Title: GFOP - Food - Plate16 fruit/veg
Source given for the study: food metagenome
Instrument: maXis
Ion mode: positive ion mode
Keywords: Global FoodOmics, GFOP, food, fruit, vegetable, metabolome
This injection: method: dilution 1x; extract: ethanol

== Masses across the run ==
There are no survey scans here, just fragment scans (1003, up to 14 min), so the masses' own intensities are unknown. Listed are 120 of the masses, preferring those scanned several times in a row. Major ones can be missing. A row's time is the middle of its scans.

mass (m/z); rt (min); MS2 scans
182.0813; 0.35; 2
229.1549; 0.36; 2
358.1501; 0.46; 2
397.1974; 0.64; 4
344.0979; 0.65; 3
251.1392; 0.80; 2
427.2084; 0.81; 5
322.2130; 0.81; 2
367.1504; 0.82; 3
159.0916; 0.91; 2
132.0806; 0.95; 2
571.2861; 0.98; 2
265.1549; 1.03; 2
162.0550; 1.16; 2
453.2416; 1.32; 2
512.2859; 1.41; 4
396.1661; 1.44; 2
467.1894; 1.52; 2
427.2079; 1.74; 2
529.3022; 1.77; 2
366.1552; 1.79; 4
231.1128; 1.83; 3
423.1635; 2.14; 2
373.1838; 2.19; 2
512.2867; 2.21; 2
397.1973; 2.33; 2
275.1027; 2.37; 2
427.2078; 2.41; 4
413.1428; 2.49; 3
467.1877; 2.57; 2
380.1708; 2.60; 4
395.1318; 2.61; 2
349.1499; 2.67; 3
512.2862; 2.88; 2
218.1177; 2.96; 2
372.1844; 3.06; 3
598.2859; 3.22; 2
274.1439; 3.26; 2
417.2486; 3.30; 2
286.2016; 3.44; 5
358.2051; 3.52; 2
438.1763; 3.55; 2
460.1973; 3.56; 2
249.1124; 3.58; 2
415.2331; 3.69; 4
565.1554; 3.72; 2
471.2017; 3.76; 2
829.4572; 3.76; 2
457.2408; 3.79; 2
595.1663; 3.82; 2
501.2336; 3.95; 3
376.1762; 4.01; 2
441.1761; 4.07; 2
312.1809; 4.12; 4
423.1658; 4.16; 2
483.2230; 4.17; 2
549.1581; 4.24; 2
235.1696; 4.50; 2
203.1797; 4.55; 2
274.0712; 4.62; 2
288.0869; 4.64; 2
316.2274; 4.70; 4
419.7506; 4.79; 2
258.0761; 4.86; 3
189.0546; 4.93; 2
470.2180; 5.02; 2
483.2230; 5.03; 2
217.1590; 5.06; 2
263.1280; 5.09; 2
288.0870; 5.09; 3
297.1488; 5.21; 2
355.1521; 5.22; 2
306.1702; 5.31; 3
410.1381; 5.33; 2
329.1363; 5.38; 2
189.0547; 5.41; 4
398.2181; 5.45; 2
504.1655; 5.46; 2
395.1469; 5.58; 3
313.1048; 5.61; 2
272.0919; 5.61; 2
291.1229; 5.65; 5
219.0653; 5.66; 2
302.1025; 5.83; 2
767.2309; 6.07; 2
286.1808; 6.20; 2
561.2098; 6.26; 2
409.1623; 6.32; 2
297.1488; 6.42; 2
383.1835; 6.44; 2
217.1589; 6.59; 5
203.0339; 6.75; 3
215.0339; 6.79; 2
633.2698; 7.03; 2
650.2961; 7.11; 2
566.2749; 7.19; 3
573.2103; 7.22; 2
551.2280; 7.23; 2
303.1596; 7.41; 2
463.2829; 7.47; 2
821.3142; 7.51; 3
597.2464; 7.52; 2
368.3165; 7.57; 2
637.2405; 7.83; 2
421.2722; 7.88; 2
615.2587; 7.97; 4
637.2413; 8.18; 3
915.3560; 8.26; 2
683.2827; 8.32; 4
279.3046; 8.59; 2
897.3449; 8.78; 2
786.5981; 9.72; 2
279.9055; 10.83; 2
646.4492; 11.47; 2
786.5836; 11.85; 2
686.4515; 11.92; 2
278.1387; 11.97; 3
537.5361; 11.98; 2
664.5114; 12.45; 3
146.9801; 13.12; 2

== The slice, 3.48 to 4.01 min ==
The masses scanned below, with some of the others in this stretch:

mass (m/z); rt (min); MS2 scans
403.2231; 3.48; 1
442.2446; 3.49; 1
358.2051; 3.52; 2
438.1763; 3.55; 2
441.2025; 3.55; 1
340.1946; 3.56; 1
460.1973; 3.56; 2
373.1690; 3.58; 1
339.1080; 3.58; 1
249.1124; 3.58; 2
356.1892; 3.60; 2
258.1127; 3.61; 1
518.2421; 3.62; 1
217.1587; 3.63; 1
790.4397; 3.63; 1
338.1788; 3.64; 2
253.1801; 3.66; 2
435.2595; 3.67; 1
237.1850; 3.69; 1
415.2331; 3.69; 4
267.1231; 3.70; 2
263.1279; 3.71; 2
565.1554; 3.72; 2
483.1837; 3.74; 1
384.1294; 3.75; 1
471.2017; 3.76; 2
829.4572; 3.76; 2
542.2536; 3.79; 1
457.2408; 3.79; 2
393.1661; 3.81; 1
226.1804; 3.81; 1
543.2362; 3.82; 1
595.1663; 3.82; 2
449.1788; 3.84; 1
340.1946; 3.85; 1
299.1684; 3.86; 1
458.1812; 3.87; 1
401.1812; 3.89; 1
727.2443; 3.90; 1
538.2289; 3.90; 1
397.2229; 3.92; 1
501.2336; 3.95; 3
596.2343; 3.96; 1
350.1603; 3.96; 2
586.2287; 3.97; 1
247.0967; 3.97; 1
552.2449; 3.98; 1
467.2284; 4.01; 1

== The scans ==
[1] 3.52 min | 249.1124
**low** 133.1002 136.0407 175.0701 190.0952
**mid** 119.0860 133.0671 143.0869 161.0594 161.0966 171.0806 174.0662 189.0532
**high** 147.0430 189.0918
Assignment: Composition C14H17O4+; not identified further. This scan alone may not settle the call. Estimated probability 0.96.
Assigned peaks:
- m/z 189.0918 C12H13O2+ (loss of C2H4O2)
- m/z 171.0806 C12H11O+ (loss of C2H6O3)
- m/z 161.0966 C11H13O+ (loss of C3H4O3)
- m/z 161.0594 C10H9O2+ (loss of C4H8O2)
- m/z 147.0430 C9H7O2+ (loss of C5H10O2)
- m/z 133.1002 C10H13+ (loss of C4H4O4)
- m/z 119.0860 C9H11+ (loss of C5H6O4)

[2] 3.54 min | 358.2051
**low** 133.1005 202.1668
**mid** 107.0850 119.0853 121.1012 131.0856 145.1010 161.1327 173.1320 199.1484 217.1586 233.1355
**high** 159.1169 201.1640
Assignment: Ion formula probably C18H32NO4S+. Estimated probability 0.78.
Assigned peaks:
- m/z 233.1355 C15H21S+
- m/z 217.1586 C15H21O+
- m/z 201.1640 C15H21+
- m/z 199.1484 C15H19+
- m/z 173.1320 C13H17+
- m/z 161.1327 C12H17+ (loss of C6H15NO4S)
- m/z 159.1169 C12H15+
- m/z 145.1010 C11H13+
- m/z 133.1005 C10H13+
- m/z 131.0856 C10H11+
- m/z 121.1012 C9H13+
- m/z 119.0853 C9H11+
- m/z 107.0850 C8H11+

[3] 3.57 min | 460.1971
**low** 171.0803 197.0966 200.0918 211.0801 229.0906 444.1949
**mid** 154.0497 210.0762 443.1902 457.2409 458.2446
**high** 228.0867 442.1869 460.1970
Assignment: Ion formula probably C24H30NO8+. Estimated probability 0.69.
Assigned peaks:
- m/z 460.1970 C24H30NO8+ precursor
- m/z 442.1869 C24H28NO7+ (loss of H2O)
- m/z 228.0867 C10H14NO5+
- m/z 210.0762 C10H12NO4+
- m/z 200.0918 C9H14NO4+
- m/z 197.0966 C14H13O+
- m/z 171.0803 C12H11O+
- m/z 154.0497 C7H8NO3+

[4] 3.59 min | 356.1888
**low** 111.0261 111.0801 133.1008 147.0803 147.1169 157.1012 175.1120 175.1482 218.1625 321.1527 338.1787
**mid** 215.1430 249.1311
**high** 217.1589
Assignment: Composition C18H30NO4S+; not identified further. Estimated probability 0.93.
Assigned peaks:
- m/z 338.1787 C18H28NO3S+ (loss of H2O)
- m/z 321.1527 C18H25O3S+ (loss of H2O + NH3)
- m/z 249.1311 C15H21OS+ (loss of C3H9NO3)
- m/z 217.1589 C15H21O+ (loss of C3H9NO3S)
- m/z 215.1430 C15H19O+
- m/z 175.1482 C13H19+ (loss of C5H11NO4S)
- m/z 175.1120 C12H15O+ (loss of C6H15NO3S)
- m/z 157.1012 C12H13+
- m/z 147.1169 C11H15+
- m/z 147.0803 C10H11O+
- m/z 133.1008 C10H13+
- m/z 111.0801 C7H11O+
- m/z 111.0261 C6H7S+

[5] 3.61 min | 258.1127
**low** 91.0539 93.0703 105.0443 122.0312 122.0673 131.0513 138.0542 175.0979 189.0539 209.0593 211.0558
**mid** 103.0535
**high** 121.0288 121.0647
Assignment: Composition C15H16NO3+; not identified further. Estimated probability 1.00.
Assigned peaks:
- m/z 209.0593 C14H9O2+
- m/z 189.0539 C11H9O3+ (loss of C4H7N)
- m/z 121.0647 C8H9O+ (loss of C7H7NO2)
- m/z 121.0288 C7H5O2+ (loss of C8H11NO)
- m/z 103.0535 C8H7+ (loss of C7H9NO3)
- m/z 93.0703 C7H9+ (loss of C8H7NO3)
- m/z 91.0539 C7H7+ (loss of C8H9NO3)

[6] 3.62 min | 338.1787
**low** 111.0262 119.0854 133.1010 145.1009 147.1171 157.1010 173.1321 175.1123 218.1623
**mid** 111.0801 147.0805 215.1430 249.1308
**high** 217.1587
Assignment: Composition C18H28NO3S+; not identified further. Estimated probability 0.98.
Assigned peaks:
- m/z 249.1308 C15H21OS+ (loss of C3H7NO2)
- m/z 217.1587 C15H21O+ (loss of C3H7NO2S)
- m/z 215.1430 C15H19O+ (loss of C3H9NO2S)
- m/z 175.1123 C12H15O+ (loss of C6H13NO2S)
- m/z 173.1321 C13H17+ (loss of C5H11NO3S)
- m/z 157.1010 C12H13+ (loss of C6H15NO3S)
- m/z 147.1171 C11H15+ (loss of C7H13NO3S)
- m/z 147.0805 C10H11O+ (loss of C8H17NO2S)
- m/z 145.1009 C11H13+ (loss of C7H15NO3S)
- m/z 133.1010 C10H13+
- m/z 119.0854 C9H11+
- m/z 111.0801 C7H11O+
- m/z 111.0262 C6H7S+

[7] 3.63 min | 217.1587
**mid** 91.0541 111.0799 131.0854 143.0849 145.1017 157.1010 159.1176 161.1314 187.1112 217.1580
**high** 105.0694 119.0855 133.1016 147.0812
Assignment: Composition C15H21O+; not identified further. Estimated probability 1.00.
Assigned peaks:
- m/z 217.1580 C15H21O+ precursor
- m/z 187.1112 C13H15O+ (loss of C2H6)
- m/z 161.1314 C12H17+ (loss of C3H4O)
- m/z 159.1176 C12H15+ (loss of C3H6O)
- m/z 157.1010 C12H13+ (loss of C3H8O)
- m/z 147.0812 C10H11O+ (loss of C5H10)
- m/z 145.1017 C11H13+ (loss of C4H8O)
- m/z 143.0849 C11H11+ (loss of C4H10O)
- m/z 133.1016 C10H13+ (loss of C5H8O)
- m/z 131.0854 C10H11+ (loss of C5H10O)
- m/z 119.0855 C9H11+ (loss of C6H10O)
- m/z 111.0799 C7H11O+ (loss of C8H10)
- m/z 105.0694 C8H9+ (loss of C7H12O)
- m/z 91.0541 C7H7+ (loss of C8H14O)

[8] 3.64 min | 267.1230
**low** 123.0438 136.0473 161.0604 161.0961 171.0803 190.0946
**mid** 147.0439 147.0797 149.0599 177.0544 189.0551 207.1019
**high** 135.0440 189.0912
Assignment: Composition C14H19O5+; not identified further. Estimated probability 0.99.
Assigned peaks:
- m/z 207.1019 C12H15O3+ (loss of C2H4O2)
- m/z 189.0912 C12H13O2+ (loss of C2H6O3)
- m/z 189.0551 C11H9O3+
- m/z 177.0544 C10H9O3+ (loss of C4H10O2)
- m/z 171.0803 C12H11O+
- m/z 161.0961 C11H13O+ (loss of C3H6O4)
- m/z 161.0604 C10H9O2+ (loss of C4H10O3)
- m/z 149.0599 C9H9O2+ (loss of C5H10O3)
- m/z 147.0797 C10H11O+ (loss of C4H8O4)
- m/z 147.0439 C9H7O2+ (loss of C5H12O3)
- m/z 135.0440 C8H7O2+ (loss of C6H12O3)
- m/z 123.0438 C7H7O2+ (loss of C7H12O3)

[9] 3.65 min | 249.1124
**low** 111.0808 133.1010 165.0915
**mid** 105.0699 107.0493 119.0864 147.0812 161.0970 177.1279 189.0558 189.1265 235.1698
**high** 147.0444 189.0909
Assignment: Composition C14H17O4+; not identified further. Estimated probability 0.98.
Ranked candidates for C14H16O4 [M+H]+:
- Gelastatin B, CC=CC=CC=C1C=C(CCC(=O)O)C(=O)OC1, p=0.05
- COC1=CC(=O)C2CC=CC3CC(=O)OC1C32C, p=0.04
- CC(=O)OC1C=CC(=O)C2=CC(=O)CC(C)C21C, p=0.04
- not listed, p=0.87
Assigned peaks:
- m/z 189.0909 C12H13O2+ (loss of C2H4O2)
- m/z 177.1279 C12H17O+ (loss of C2O3)
- m/z 165.0915 C10H13O2+ (loss of C4H4O2)
- m/z 147.0812 C10H11O+ (loss of C4H6O3)
- m/z 147.0444 C9H7O2+ (loss of C5H10O2)
- m/z 133.1010 C10H13+ (loss of C4H4O4)
- m/z 119.0864 C9H11+ (loss of C5H6O4)
- m/z 111.0808 C7H11O+ (loss of C7H6O3)
- m/z 107.0493 C7H7O+ (loss of C7H10O3)
- m/z 105.0699 C8H9+ (loss of C6H8O4)

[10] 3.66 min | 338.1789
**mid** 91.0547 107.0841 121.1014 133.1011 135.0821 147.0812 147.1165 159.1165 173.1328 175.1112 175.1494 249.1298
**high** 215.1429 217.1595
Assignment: Composition C18H28NO3S+; not identified further. Estimated probability 0.98.
Assigned peaks:
- m/z 249.1298 C15H21OS+ (loss of C3H7NO2)
- m/z 215.1429 C15H19O+ (loss of C3H9NO2S)
- m/z 175.1112 C12H15O+ (loss of C6H13NO2S)
- m/z 173.1328 C13H17+ (loss of C5H11NO3S)
- m/z 159.1165 C12H15+ (loss of C6H13NO3S)
- m/z 147.1165 C11H15+ (loss of C7H13NO3S)
- m/z 147.0812 C10H11O+ (loss of C8H17NO2S)
- m/z 133.1011 C10H13+
- m/z 121.1014 C9H13+
- m/z 91.0547 C7H7+

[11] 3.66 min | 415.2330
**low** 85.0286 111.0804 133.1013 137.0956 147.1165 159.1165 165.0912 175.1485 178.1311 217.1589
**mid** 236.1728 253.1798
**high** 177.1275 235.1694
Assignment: Level 3: related to the [M+H-H2O]+ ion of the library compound, CC(=O)CCC1=C(C)C(OC2OC(CO)C(O)C(O)C2O)C(O)CC1(C)C, with +C2H4O (+44.0262 Da). Ion formula C21H35O8+. The scaffold is a hypothesis.
Assigned peaks:
- m/z 253.1798 C15H25O3+ (loss of C6H10O5)
- m/z 235.1694 C15H23O2+ (loss of C6H12O6)
- m/z 217.1589 C15H21O+ (loss of C6H14O7)
- m/z 177.1275 C12H17O+
- m/z 147.1165 C11H15+
- m/z 137.0956 C9H13O+
- m/z 133.1013 C10H13+
- m/z 111.0804 C7H11O+
- m/z 85.0286 C4H5O2+

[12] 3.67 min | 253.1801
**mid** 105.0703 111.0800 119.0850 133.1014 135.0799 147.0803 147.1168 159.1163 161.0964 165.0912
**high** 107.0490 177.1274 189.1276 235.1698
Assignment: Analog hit: 3-Hydroxy-5-isopropylidene-3,8-dimethyl-2,3,3a,4,5,8a-hexahydro-6(1H)-azulenone | CC(C)=C1CC2C(=C(C)CC1=O)CCC2(C)O | [M+H]+ | delta +18.0106 | +H2O. That gives C15H25O3+. The formula is firmer than the structure.
Assigned peaks:
- m/z 235.1698 C15H23O2+ (loss of H2O)
- m/z 177.1274 C12H17O+ (loss of C3H8O2)
- m/z 165.0912 C10H13O2+ (loss of C5H12O)
- m/z 159.1163 C12H15+
- m/z 147.1168 C11H15+ (loss of C4H10O3)
- m/z 135.0799 C9H11O+ (loss of C6H14O2)
- m/z 133.1014 C10H13+ (loss of C5H12O3)
- m/z 119.0850 C9H11+ (loss of C6H14O3)
- m/z 111.0800 C7H11O+ (loss of C8H14O2)
- m/z 107.0490 C7H7O+ (loss of C8H18O2)
- m/z 105.0703 C8H9+ (loss of C7H16O3)

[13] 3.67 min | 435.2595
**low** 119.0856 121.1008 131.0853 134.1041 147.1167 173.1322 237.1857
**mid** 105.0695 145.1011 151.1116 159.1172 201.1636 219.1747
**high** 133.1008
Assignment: C21H39O9+; most likely C21H38O9 as [M+H]+. No structure assigned. Estimated probability 0.97.
Assigned peaks:
- m/z 237.1857 C15H25O2+ (loss of C6H14O7)
- m/z 219.1747 C15H23O+
- m/z 201.1636 C15H21+
- m/z 173.1322 C13H17+
- m/z 159.1172 C12H15+
- m/z 151.1116 C10H15O+
- m/z 147.1167 C11H15+
- m/z 145.1011 C11H13+
- m/z 133.1008 C10H13+
- m/z 131.0853 C10H11+
- m/z 121.1008 C9H13+
- m/z 119.0856 C9H11+
- m/z 105.0695 C8H9+

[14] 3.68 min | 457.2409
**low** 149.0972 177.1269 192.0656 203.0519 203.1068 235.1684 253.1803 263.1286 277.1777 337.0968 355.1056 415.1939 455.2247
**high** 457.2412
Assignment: C21H38NaO9+; most likely C21H38O9 as [M+Na]+. No structure assigned. This scan alone may not settle the call. Estimated probability 0.84.
Assigned peaks:
- m/z 457.2412 C21H38NaO9+ precursor
- m/z 415.1939 C18H32NaO9+ (loss of C3H6)
- m/z 277.1777 C15H26NaO3+ (loss of C6H12O6)
- m/z 253.1803 C15H25O3+
- m/z 235.1684 C15H23O2+
- m/z 203.1068 C13H15O2+
- m/z 203.0519 C6H12NaO6+
- m/z 177.1269 C12H17O+

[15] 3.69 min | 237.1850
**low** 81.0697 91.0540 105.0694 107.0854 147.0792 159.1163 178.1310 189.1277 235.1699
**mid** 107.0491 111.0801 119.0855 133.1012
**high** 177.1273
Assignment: C15H25O2+; most likely C15H24O2 as [M+H]+. No structure assigned. Estimated probability 0.98.
Assigned peaks:
- m/z 189.1277 C13H17O+
- m/z 177.1273 C12H17O+ (loss of C3H8O)
- m/z 159.1163 C12H15+
- m/z 133.1012 C10H13+ (loss of C5H12O2)
- m/z 119.0855 C9H11+ (loss of C6H14O2)
- m/z 111.0801 C7H11O+ (loss of C8H14O)
- m/z 107.0854 C8H11+ (loss of C7H14O2)
- m/z 107.0491 C7H7O+ (loss of C8H18O)
- m/z 105.0694 C8H9+ (loss of C7H16O2)
- m/z 91.0540 C7H7+ (loss of C8H18O2)
- m/z 81.0697 C6H9+ (loss of C9H16O2)

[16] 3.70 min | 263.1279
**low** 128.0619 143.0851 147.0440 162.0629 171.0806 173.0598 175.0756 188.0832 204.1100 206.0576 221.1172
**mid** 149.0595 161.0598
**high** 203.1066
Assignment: Composition C15H19O4+; not identified further. Estimated probability 1.00.
Assigned peaks:
- m/z 203.1066 C13H15O2+ (loss of C2H4O2)
- m/z 173.0598 C11H9O2+ (loss of C4H10O2)
- m/z 171.0806 C12H11O+ (loss of C3H8O3)
- m/z 161.0598 C10H9O2+ (loss of C5H10O2)
- m/z 149.0595 C9H9O2+ (loss of C6H10O2)
- m/z 147.0440 C9H7O2+ (loss of C6H12O2)
- m/z 143.0851 C11H11+ (loss of C4H8O4)

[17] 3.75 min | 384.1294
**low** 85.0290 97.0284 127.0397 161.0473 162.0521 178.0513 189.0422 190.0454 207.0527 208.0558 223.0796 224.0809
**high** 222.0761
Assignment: C17H22NO9+; most likely C17H21NO9 as [M+H]+. No structure assigned. Estimated probability 0.99.
Assigned peaks:
- m/z 222.0761 C11H12NO4+ (loss of C6H10O5)
- m/z 207.0527 C10H9NO4+•
- m/z 189.0422 C10H7NO3+•

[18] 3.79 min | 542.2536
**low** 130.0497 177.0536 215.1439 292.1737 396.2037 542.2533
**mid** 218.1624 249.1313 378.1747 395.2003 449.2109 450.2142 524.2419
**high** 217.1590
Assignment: C25H40N3O8S+; most likely C25H39N3O8S as [M+H]+. No structure assigned. Estimated probability 0.92.
Assigned peaks:
- m/z 542.2533 C25H40N3O8S+ precursor
- m/z 524.2419 C25H38N3O7S+ (loss of H2O)
- m/z 449.2109 C23H33N2O5S+ (loss of C2H7NO3)
- m/z 395.2003 C20H31N2O4S+ (loss of C5H9NO4)
- m/z 378.1747 C23H26N2OS+•
- m/z 292.1737 C17H26NOS+
- m/z 249.1313 C15H21OS+
- m/z 217.1590 C15H21O+
- m/z 177.0536 C10H9O3+
- m/z 130.0497 C5H8NO3+

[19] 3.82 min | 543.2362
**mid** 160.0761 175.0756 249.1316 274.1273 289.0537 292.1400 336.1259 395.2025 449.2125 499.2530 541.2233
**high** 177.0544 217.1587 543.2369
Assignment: No confident formula. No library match.

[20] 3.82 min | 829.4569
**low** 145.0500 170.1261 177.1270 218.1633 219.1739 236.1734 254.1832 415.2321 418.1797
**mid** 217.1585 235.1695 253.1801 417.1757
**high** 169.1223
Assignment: Composition C42H69O16+; not identified further. Estimated probability 0.98.
Assigned peaks:
- m/z 417.1757 C19H29O10+
- m/z 415.2321 C21H35O8+
- m/z 253.1801 C15H25O3+
- m/z 235.1695 C15H23O2+
- m/z 217.1585 C15H21O+
- m/z 177.1270 C12H17O+
- m/z 169.1223 C10H17O2+

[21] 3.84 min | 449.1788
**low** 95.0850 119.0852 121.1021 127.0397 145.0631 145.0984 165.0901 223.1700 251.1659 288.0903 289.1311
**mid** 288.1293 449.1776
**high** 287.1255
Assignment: C21H30NaO9+; most likely C21H30O9 as [M+Na]+. No structure assigned. Estimated probability 0.96.
Assigned peaks:
- m/z 449.1776 C21H30NaO9+ precursor
- m/z 287.1255 C15H20NaO4+ (loss of C6H10O5)
- m/z 127.0397 C6H7O3+

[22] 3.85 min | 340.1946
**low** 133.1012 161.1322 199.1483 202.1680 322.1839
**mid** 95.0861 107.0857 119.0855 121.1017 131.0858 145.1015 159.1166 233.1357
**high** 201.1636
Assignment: C18H30NO3S+; most likely C18H29NO3S as [M+H]+. No structure assigned. Estimated probability 0.87.
Assigned peaks:
- m/z 322.1839 C18H28NO2S+ (loss of H2O)
- m/z 233.1357 C15H21S+ (loss of C3H9NO3)
- m/z 201.1636 C15H21+ (loss of C3H9NO3S)
- m/z 199.1483 C15H19+
- m/z 161.1322 C12H17+ (loss of C6H13NO3S)
- m/z 159.1166 C12H15+ (loss of C6H15NO3S)
- m/z 145.1015 C11H13+ (loss of C7H17NO3S)
- m/z 133.1012 C10H13+
- m/z 131.0858 C10H11+
- m/z 121.1017 C9H13+
- m/z 119.0855 C9H11+
- m/z 107.0857 C8H11+
- m/z 95.0861 C7H11+

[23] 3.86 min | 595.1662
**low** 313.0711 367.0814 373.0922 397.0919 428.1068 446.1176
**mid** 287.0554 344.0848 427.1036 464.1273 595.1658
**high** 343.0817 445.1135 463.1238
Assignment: Composition C27H31O15+; not identified further. Estimated probability 1.00. Likely class: Flavonoids.
Assigned peaks:
- m/z 595.1658 C27H31O15+ precursor
- m/z 463.1238 C22H23O11+ (loss of C5H8O4)
- m/z 445.1135 C22H21O10+ (loss of C5H10O5)
- m/z 427.1036 C22H19O9+ (loss of C5H12O6)
- m/z 397.0919 C21H17O8+ (loss of C6H14O7)
- m/z 373.0922 C19H17O8+
- m/z 367.0814 C20H15O7+
- m/z 343.0817 C18H15O7+
- m/z 313.0711 C17H13O6+
- m/z 287.0554 C15H11O6+

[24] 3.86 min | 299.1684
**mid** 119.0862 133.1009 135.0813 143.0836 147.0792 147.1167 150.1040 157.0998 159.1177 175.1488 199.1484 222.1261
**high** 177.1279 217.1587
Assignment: C16H27O3S+; most likely C16H26O3S as [M+H]+. No structure assigned. Estimated probability 0.72.
Assigned peaks:
- m/z 217.1587 C15H21O+
- m/z 199.1484 C15H19+
- m/z 177.1279 C12H17O+ (loss of C4H10O2S)
- m/z 175.1488 C13H19+ (loss of C3H8O3S)
- m/z 150.1040 C10H14O+•
- m/z 147.1167 C11H15+ (loss of C5H12O3S)
- m/z 135.0813 C9H11O+ (loss of C7H16O2S)
- m/z 133.1009 C10H13+ (loss of C6H14O3S)
- m/z 119.0862 C9H11+ (loss of C7H16O3S)

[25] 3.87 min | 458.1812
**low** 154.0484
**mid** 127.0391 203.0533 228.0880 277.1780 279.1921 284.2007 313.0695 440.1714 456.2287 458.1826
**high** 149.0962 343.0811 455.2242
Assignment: By mass alone: 149.0962 C10H13O+, 127.0391 C6H7O3+. No confident formula. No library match.

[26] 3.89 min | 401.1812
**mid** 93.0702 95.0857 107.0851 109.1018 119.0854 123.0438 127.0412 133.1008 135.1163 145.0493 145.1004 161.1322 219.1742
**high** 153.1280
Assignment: C19H29O9+; most likely C19H28O9 as [M+H]+. No structure assigned. Estimated probability 0.85.
Assigned peaks:
- m/z 219.1742 C15H23O+ (loss of C4H6O8)
- m/z 161.1322 C12H17+
- m/z 153.1280 C10H17O+
- m/z 145.1004 C11H13+
- m/z 145.0493 C6H9O4+
- m/z 135.1163 C10H15+
- m/z 133.1008 C10H13+
- m/z 123.0438 C7H7O2+
- m/z 119.0854 C9H11+
- m/z 109.1018 C8H13+
- m/z 107.0851 C8H11+
- m/z 95.0857 C7H11+
- m/z 93.0702 C7H9+

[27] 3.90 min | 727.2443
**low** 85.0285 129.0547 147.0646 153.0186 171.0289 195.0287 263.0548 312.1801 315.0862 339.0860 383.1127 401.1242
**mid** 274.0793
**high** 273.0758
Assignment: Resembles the [M+H]+ spectrum of Theaflavanoside II (CC1OC(OC2C(Oc3cc(O)c4c(c3)OC(c3ccc(O)cc3)CC4=O)OC(COC3OCC(O)C(O)C3O)C(O)C2O)C(O)C(O)C1O, m/z 713.2287); the precursor differs by +CH2. So [M+H]+ of C33H42O18. The scaffold is a hypothesis.
Assigned peaks:
- m/z 401.1242 C21H21O8+
- m/z 383.1127 C21H19O7+
- m/z 339.0860 C19H15O6+
- m/z 315.0862 C17H15O6+
- m/z 273.0758 C15H13O5+
- m/z 195.0287 C9H7O5+
- m/z 171.0289 C7H7O5+
- m/z 153.0186 C7H5O4+
- m/z 147.0646 C6H11O4+
- m/z 129.0547 C6H9O3+
- m/z 85.0285 C4H5O2+

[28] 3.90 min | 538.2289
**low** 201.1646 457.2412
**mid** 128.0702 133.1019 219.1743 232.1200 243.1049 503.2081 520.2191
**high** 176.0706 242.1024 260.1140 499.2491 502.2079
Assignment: Mass differences fit 2 H2O to 502.2079. By mass alone: 128.0702 C6H10NO2+. No confident formula. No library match.

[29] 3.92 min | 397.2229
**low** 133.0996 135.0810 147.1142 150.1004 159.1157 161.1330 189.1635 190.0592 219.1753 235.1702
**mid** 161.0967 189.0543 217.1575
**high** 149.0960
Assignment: Ion formula probably C21H33O7+. Estimated probability 0.53.
Assigned peaks:
- m/z 217.1575 C15H21O+ (loss of C6H12O6)
- m/z 189.1635 C14H21+
- m/z 189.0543 C11H9O3+
- m/z 161.1330 C12H17+
- m/z 161.0967 C11H13O+
- m/z 149.0960 C10H13O+
- m/z 135.0810 C9H11O+

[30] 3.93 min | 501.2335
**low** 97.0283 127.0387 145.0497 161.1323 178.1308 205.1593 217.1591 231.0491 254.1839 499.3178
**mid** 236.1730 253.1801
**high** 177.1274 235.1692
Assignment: C24H37O11+; most likely C24H36O11 as [M+H]+. No structure assigned. Estimated probability 0.94.
Assigned peaks:
- m/z 253.1801 C15H25O3+
- m/z 235.1692 C15H23O2+
- m/z 231.0491 C9H11O7+
- m/z 217.1591 C15H21O+
- m/z 177.1274 C12H17O+
- m/z 161.1323 C12H17+
- m/z 145.0497 C6H9O4+
- m/z 127.0387 C6H7O3+

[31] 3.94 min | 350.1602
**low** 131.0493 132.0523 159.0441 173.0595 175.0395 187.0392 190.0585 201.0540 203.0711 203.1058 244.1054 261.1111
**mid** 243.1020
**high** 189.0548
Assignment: Composition C18H24NO6+; not identified further. Estimated probability 0.99.
Assigned peaks:
- m/z 261.1111 C15H17O4+ (loss of C3H7NO2)
- m/z 243.1020 C15H15O3+ (loss of C3H9NO3)
- m/z 203.0711 C12H11O3+ (loss of C6H13NO3)
- m/z 201.0540 C12H9O3+ (loss of C6H15NO3)
- m/z 189.0548 C11H9O3+ (loss of C7H15NO3)
- m/z 187.0392 C11H7O3+ (loss of C7H17NO3)
- m/z 131.0493 C9H7O+

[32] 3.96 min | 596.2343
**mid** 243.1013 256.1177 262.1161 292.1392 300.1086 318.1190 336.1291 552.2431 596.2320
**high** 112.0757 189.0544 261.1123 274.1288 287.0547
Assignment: C28H38NO13+; most likely C28H37NO13 as [M+H]+. No structure assigned. Estimated probability 0.91.
Assigned peaks:
- m/z 596.2320 C28H38NO13+ precursor
- m/z 552.2431 C27H38NO11+ (loss of CO2)
- m/z 336.1291 C13H22NO9+
- m/z 318.1190 C13H20NO8+
- m/z 300.1086 C13H18NO7+
- m/z 292.1392 C12H22NO7+
- m/z 287.0547 C15H11O6+
- m/z 274.1288 C12H20NO6+
- m/z 261.1123 C15H17O4+
- m/z 256.1177 C12H18NO5+
- m/z 243.1013 C15H15O3+
- m/z 189.0544 C11H9O3+
- m/z 112.0757 C6H10NO+

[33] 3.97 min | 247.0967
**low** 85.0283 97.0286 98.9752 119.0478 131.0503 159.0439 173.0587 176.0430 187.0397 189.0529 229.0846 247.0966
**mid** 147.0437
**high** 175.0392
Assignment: C14H15O4+; most likely C14H14O4 as [M+H]+. No structure assigned. Estimated probability 0.91.
Ranked candidates for C14H14O4 [M+H]+:
- CC1(C)Oc2ccc3ccc(=O)oc3c2CC1O, p=0.08
- CC1(CO)CCc2c(ccc3ccc(=O)oc23)O1, p=0.05
- not listed, p=0.87
Assigned peaks:
- m/z 247.0966 C14H15O4+ precursor
- m/z 187.0397 C11H7O3+ (loss of C3H8O)
- m/z 175.0392 C10H7O3+ (loss of C4H8O)
- m/z 147.0437 C9H7O2+ (loss of C5H8O2)
- m/z 85.0283 C4H5O2+ (loss of C10H10O2)

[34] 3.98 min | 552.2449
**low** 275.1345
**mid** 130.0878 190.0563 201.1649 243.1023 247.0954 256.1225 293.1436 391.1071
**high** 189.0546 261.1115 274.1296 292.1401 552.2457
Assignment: Ion formula probably C27H38NO11+.

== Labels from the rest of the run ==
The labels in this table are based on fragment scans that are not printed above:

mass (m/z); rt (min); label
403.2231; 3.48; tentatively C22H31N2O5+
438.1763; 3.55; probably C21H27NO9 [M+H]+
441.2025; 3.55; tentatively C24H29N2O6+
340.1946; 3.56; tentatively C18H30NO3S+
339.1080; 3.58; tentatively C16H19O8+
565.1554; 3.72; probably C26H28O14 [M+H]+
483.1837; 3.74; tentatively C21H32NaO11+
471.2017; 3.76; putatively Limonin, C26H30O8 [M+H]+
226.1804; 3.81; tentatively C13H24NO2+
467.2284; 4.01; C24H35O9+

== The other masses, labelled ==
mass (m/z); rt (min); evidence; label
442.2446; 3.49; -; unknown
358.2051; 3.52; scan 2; tentatively C18H32NO4S+
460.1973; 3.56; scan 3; tentatively C24H30NO8+
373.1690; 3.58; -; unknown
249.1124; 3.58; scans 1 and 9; probably C14H17O4+
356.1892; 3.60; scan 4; C18H30NO4S+
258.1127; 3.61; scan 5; C15H16NO3+
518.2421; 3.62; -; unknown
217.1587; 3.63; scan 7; C15H21O+
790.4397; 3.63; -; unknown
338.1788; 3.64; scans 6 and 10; C18H28NO3S+
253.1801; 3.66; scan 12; C15H25O3+
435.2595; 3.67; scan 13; probably C21H38O9 [M+H]+
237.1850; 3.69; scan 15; probably C15H24O2 [M+H]+
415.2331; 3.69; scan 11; C21H35O8+
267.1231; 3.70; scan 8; C14H19O5+
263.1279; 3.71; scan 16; C15H19O4+
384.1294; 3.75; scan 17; probably C17H21NO9 [M+H]+
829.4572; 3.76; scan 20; C42H69O16+
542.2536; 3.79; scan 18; probably C25H39N3O8S [M+H]+
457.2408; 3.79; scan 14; probably C21H38O9 [M+Na]+
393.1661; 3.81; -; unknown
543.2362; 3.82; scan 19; unknown
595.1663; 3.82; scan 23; C27H31O15+
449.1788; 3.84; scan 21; probably C21H30O9 [M+Na]+
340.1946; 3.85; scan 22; probably C18H29NO3S [M+H]+
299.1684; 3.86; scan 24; probably C16H26O3S [M+H]+
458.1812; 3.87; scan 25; unknown
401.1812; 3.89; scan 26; probably C19H28O9 [M+H]+
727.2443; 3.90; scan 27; probably C33H42O18 [M+H]+
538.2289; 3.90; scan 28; unknown
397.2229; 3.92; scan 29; tentatively C21H33O7+
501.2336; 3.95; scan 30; probably C24H36O11 [M+H]+
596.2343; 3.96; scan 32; probably C28H37NO13 [M+H]+
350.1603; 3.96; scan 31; C18H24NO6+
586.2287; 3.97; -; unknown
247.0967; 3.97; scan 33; probably C14H14O4 [M+H]+
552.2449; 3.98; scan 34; tentatively C27H38NO11+